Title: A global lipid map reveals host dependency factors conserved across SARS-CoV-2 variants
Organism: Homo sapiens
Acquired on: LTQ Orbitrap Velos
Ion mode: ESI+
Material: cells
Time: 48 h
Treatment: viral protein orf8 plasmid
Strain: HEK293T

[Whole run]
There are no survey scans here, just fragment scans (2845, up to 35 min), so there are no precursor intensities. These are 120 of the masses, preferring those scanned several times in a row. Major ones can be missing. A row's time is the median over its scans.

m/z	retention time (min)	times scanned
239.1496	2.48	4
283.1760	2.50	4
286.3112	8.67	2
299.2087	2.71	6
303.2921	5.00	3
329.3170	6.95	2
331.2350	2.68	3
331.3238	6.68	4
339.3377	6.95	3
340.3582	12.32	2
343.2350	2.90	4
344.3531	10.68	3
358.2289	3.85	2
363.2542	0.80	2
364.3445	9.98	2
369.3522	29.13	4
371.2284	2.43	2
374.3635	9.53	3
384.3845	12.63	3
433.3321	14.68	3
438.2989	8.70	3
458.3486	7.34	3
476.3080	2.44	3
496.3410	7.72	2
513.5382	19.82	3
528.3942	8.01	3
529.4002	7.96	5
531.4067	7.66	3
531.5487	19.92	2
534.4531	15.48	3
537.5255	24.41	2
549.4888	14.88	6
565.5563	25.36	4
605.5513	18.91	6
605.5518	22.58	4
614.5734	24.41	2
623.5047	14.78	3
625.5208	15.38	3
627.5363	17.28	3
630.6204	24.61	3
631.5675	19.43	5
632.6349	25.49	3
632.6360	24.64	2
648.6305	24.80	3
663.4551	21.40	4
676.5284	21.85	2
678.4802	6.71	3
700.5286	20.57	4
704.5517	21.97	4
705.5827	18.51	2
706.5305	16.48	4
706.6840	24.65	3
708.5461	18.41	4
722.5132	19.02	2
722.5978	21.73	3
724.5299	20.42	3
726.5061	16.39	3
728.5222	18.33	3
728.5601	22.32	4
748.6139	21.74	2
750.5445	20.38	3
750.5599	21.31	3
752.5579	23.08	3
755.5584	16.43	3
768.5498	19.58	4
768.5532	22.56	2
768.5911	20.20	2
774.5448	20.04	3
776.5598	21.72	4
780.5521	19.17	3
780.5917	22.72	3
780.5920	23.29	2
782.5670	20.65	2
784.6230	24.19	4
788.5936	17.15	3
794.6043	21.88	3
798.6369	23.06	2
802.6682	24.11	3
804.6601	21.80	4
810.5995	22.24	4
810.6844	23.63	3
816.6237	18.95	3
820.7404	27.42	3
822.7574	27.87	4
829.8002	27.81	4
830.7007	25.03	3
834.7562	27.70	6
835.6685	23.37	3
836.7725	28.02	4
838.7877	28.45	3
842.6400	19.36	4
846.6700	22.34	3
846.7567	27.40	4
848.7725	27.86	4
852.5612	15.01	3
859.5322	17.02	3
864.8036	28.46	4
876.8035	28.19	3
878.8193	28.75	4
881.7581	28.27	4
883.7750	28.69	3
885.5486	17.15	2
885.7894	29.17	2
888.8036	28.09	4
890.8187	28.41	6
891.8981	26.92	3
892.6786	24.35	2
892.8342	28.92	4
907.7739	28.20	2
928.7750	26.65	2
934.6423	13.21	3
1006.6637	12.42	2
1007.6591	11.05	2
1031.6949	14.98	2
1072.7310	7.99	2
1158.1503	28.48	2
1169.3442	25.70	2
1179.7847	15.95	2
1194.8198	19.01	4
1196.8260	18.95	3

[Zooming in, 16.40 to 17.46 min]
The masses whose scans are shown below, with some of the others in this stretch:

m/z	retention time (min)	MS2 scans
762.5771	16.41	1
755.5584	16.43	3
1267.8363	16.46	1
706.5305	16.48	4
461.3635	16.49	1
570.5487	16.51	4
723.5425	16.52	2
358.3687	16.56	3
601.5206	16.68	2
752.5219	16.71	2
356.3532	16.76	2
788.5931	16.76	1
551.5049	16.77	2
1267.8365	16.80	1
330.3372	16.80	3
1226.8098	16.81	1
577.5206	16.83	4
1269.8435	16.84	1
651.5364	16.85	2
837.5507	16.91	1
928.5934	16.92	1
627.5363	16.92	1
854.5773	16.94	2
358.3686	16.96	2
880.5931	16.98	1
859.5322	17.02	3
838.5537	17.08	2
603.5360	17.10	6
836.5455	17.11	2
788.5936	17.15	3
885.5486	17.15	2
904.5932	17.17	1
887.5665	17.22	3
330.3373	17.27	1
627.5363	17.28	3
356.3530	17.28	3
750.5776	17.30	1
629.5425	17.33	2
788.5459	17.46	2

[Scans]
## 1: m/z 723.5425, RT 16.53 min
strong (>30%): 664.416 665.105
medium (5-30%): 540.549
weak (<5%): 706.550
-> Ion formula C39H77N2NaO6P+; adduct and structure open. This scan alone may not settle the call. Much of the strong signal is not assigned to this ion.

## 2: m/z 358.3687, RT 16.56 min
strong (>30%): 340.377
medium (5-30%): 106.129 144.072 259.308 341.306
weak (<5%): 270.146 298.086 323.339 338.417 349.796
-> Ion formula C22H48NO2+; adduct and structure open. This scan alone may not settle the call.

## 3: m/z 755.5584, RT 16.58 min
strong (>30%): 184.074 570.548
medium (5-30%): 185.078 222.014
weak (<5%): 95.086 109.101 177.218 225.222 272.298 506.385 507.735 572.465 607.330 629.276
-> Formula candidates: C45H75N2O7+ 0.17. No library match.

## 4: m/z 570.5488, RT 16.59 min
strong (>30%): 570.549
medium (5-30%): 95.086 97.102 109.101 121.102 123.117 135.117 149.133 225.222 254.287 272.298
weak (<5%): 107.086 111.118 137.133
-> Ion formula probably C35H72NO4+. This scan alone may not settle the call.
Annotated peaks: 95.086 C7H11+; 97.102 C7H13+; 107.086 C8H11+; 109.101 C8H13+; 111.118 C8H15+; 121.102 C9H13+; 123.117 C9H15+; 135.117 C10H15+; 137.133 C10H17+; 149.133 C11H17+; 225.222 C15H29O+; 570.549 C35H72NO4+ (precursor)

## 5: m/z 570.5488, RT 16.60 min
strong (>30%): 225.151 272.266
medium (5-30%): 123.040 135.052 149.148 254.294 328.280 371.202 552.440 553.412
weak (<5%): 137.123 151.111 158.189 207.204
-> Ion formula probably C35H72NO4+. This scan alone may not settle the call. Much of the strong signal is not assigned to this ion.

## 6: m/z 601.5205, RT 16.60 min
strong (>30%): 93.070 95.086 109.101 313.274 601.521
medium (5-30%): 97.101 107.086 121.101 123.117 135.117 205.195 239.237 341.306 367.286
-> Ion formula probably C39H69O4+.
Annotated peaks: 93.070 C7H9+; 95.086 C7H11+; 97.101 C7H13+; 107.086 C8H11+; 109.101 C8H13+; 121.101 C9H13+; 123.117 C9H15+; 135.117 C10H15+; 205.195 C15H25+; 239.237 C16H31O+; 313.274 C19H37O3+; 341.306 C21H41O3+; 367.286 C22H39O4+; 601.521 C39H69O4+ (precursor)

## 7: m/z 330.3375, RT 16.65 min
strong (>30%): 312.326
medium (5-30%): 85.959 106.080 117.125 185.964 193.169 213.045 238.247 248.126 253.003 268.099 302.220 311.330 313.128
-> Ion formula C20H44NO2+; adduct and structure open. Much of the strong signal is not assigned to this ion.

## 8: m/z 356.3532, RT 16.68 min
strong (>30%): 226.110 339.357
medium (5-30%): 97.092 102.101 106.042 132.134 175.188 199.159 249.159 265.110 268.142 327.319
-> Ion formula probably C22H46NO2+.

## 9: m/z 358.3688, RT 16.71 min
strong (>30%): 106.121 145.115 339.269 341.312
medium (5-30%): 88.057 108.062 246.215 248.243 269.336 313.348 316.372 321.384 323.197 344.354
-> Ion formula C22H48NO2+; adduct and structure open.

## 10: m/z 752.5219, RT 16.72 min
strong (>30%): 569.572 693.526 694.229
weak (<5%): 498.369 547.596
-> Ion formula C40H76NNaO8P+; adduct and structure open. This scan alone may not settle the call.

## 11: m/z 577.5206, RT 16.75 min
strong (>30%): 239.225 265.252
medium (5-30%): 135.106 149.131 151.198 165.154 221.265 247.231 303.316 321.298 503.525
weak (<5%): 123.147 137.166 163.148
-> Ion formula C37H69O4+; adduct and structure open.

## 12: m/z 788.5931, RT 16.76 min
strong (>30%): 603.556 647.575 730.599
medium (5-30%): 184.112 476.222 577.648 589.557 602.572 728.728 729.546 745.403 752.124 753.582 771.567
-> Precursor loses NH3 to 771.567, C2H8NO4P to 647.575. No formula scored well. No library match.

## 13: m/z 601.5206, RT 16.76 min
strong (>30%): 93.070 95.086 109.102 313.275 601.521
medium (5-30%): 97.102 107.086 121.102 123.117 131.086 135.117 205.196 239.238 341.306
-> Ion formula probably C39H69O4+.
Annotated peaks: 93.070 C7H9+; 95.086 C7H11+; 97.102 C7H13+; 107.086 C8H11+; 109.102 C8H13+; 121.102 C9H13+; 123.117 C9H15+; 131.086 C10H11+; 135.117 C10H15+; 205.196 C15H25+; 239.238 C16H31O+; 313.275 C19H37O3+; 341.306 C21H41O3+; 601.521 C39H69O4+ (precursor)

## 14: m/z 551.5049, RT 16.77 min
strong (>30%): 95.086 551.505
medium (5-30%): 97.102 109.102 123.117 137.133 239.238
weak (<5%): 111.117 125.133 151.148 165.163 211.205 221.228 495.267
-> Ion formula C35H67O4+; adduct and structure open. Likely class: Glycerolipids.
Annotated peaks: 95.086 C7H11+; 97.102 C7H13+; 109.102 C8H13+; 111.117 C8H15+; 123.117 C9H15+; 125.133 C9H17+; 137.133 C10H17+; 151.148 C11H19+; 165.163 C12H21+; 211.205 C14H27O+; 221.228 C16H29+; 239.238 C16H31O+; 551.505 C35H67O4+ (precursor)

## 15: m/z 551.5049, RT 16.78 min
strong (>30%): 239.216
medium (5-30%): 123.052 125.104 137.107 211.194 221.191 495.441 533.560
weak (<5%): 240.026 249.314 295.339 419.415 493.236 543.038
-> Ion formula probably C35H67O4+.

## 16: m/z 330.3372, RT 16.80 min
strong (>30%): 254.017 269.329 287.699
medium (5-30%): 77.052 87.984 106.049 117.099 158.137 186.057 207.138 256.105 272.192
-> Ion formula probably C20H44NO2+. Much of the strong signal is not assigned to this ion.

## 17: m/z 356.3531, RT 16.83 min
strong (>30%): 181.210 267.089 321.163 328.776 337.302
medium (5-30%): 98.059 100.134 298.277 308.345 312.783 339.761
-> Ion formula probably C22H46NO2+. Much of the strong signal is not assigned to this ion.

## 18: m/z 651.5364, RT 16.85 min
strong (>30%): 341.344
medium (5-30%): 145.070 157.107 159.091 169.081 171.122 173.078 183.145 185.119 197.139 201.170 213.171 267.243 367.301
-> Ion formula probably C43H71O4+. This scan alone may not settle the call.

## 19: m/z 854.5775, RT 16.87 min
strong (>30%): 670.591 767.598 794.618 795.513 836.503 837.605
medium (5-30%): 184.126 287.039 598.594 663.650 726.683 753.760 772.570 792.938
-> Ion formula probably C43H85NO13P+. This scan alone may not settle the call. Much of the strong signal is not assigned to this ion.

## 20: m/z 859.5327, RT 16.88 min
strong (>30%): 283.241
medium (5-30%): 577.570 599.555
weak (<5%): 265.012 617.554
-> Ion formula C43H81NaO13P+; adduct and structure open. This scan alone may not settle the call.

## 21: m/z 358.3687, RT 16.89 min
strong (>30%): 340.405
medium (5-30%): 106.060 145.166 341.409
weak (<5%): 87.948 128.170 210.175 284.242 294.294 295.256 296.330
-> Ion formula probably C22H48NO2+. Much of the strong signal is not assigned to this ion.

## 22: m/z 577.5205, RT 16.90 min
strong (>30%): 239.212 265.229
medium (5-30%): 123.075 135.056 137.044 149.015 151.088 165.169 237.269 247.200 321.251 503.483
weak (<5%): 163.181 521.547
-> Ion formula C37H69O4+; adduct and structure open. This scan alone may not settle the call. Much of the strong signal is not assigned to this ion.

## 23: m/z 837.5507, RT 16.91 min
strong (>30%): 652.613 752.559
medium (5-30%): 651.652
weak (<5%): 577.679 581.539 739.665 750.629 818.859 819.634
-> Ion formula probably C43H82O13P+. Another ion of the same compound would help confirm this. Much of the strong signal is not assigned to this ion.

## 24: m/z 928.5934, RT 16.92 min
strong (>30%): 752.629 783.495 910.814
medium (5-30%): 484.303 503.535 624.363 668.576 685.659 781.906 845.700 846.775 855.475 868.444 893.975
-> Ion formula probably C49H87NO13P+.

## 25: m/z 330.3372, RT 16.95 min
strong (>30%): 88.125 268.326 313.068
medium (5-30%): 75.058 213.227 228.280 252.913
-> Ion formula probably C20H44NO2+. Much of the strong signal is not assigned to this ion.

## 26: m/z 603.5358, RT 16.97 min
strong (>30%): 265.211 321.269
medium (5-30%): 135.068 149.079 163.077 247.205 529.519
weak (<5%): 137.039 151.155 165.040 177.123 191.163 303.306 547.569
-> Ion formula C39H71O4+; adduct and structure open. This scan alone may not settle the call. Much of the strong signal is not assigned to this ion.

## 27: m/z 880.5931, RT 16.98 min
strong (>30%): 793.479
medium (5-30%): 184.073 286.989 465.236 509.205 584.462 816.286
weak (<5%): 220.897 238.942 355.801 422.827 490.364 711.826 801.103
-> Ion formula probably C45H87NO13P+. This scan alone may not settle the call.

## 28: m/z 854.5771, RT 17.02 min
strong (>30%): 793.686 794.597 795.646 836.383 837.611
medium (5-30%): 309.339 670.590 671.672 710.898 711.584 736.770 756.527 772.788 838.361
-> Ion formula probably C43H85NO13P+. This scan alone may not settle the call. Much of the strong signal is not assigned to this ion.

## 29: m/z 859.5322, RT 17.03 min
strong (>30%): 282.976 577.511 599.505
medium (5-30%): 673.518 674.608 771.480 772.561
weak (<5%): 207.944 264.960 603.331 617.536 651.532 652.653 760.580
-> Ion formula probably C43H81NaO13P+. This scan alone may not settle the call.

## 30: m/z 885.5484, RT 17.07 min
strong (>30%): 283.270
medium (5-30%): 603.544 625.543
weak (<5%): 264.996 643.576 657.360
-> Ion formula probably C45H83NaO13P+. This scan alone may not settle the call. Much of the strong signal is not assigned to this ion.

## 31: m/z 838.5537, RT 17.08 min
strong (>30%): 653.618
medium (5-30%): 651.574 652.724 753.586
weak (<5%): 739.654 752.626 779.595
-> Ion formula probably C46H79NO10P+. The selected precursor is its M+2 isotope peak.

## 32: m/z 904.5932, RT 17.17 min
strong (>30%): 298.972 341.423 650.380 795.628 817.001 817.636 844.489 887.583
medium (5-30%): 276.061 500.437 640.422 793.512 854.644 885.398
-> Ion formula probably C47H87NO13P+.

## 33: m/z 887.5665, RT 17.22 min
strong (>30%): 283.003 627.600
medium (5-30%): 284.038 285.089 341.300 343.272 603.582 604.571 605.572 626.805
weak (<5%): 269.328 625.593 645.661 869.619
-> Tentatively the lipid PI 38:4 (C47H83O13P, [M+H]+).
Annotated peaks: 285.089 C13H18O5P+; 625.593 C43H77O2+

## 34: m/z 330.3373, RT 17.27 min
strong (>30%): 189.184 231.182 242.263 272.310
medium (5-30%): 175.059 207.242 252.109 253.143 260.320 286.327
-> Ion formula probably C20H44NO2+. Much of the strong signal is not assigned to this ion.

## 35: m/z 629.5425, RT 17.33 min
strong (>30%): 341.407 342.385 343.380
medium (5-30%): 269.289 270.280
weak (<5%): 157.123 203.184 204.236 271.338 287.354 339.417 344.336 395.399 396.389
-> Ion formula probably C41H71O4+. The selected precursor is its M+2 isotope peak.

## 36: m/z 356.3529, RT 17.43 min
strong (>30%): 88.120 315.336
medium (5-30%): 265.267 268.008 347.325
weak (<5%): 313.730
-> Ion formula C22H46NO2+; adduct and structure open. Much of the strong signal is not assigned to this ion.

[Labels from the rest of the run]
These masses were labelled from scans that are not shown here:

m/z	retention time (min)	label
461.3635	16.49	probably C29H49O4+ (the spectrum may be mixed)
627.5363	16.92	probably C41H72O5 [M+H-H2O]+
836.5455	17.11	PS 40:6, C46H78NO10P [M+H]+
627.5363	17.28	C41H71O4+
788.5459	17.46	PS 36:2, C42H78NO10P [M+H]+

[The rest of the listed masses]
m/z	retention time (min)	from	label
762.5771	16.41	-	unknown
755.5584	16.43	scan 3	unknown
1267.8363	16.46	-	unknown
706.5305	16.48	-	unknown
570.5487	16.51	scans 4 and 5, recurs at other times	tentatively C35H72NO4+ (perhaps background, or a peak's tail)
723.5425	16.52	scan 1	probably C39H77N2NaO6P+ (the spectrum may be mixed)
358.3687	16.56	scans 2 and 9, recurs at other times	probably C22H48NO2+ (perhaps background, or a peak's tail)
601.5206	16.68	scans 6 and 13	tentatively C39H69O4+
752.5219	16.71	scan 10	probably C40H76NNaO8P+
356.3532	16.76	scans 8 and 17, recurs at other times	tentatively C22H46NO2+ (perhaps background, or a peak's tail)
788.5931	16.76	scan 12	unknown
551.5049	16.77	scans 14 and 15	C35H67O4+
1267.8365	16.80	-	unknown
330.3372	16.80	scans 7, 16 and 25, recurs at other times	probably C20H44NO2+ (the spectrum may be mixed) (perhaps background, or a peak's tail)
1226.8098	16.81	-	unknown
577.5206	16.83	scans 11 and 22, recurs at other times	probably C37H69O4+ (perhaps background, or a peak's tail)
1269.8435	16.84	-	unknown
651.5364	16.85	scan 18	tentatively C43H71O4+
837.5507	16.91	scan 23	tentatively C43H82O13P+ (the spectrum may be mixed)
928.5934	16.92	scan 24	tentatively C49H87NO13P+
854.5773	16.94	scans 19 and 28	tentatively C43H85NO13P+ (the spectrum may be mixed)
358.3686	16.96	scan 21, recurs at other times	tentatively C22H48NO2+ (the spectrum may be mixed) (perhaps background, or a peak's tail)
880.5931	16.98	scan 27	tentatively C45H87NO13P+
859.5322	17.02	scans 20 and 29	probably C43H81NaO13P+
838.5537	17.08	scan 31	perhaps an isotope peak of C46H79NO10P+
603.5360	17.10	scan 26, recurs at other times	probably C39H71O4+ (the spectrum may be mixed) (perhaps background, or a peak's tail)
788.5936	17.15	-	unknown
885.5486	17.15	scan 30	tentatively C45H83NaO13P+ (the spectrum may be mixed)
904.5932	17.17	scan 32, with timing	probably [M+NH4]+ of the molecule that gives 887.5665 (tentatively PI 38:4)
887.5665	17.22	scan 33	tentatively PI 38:4, C47H83O13P [M+H]+
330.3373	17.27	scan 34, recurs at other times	tentatively C20H44NO2+ (the spectrum may be mixed) (perhaps background, or a peak's tail)
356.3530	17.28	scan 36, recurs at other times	probably C22H46NO2+ (the spectrum may be mixed) (perhaps background, or a peak's tail)
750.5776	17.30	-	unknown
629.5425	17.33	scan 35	perhaps an isotope peak of C41H71O4+

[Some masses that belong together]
- At 17.22 min, 2 masses probably come from one molecule, tentatively PI 38:4 (C47H83O13P): 887.5665 [M+H]+ and 904.5932 [M+NH4]+.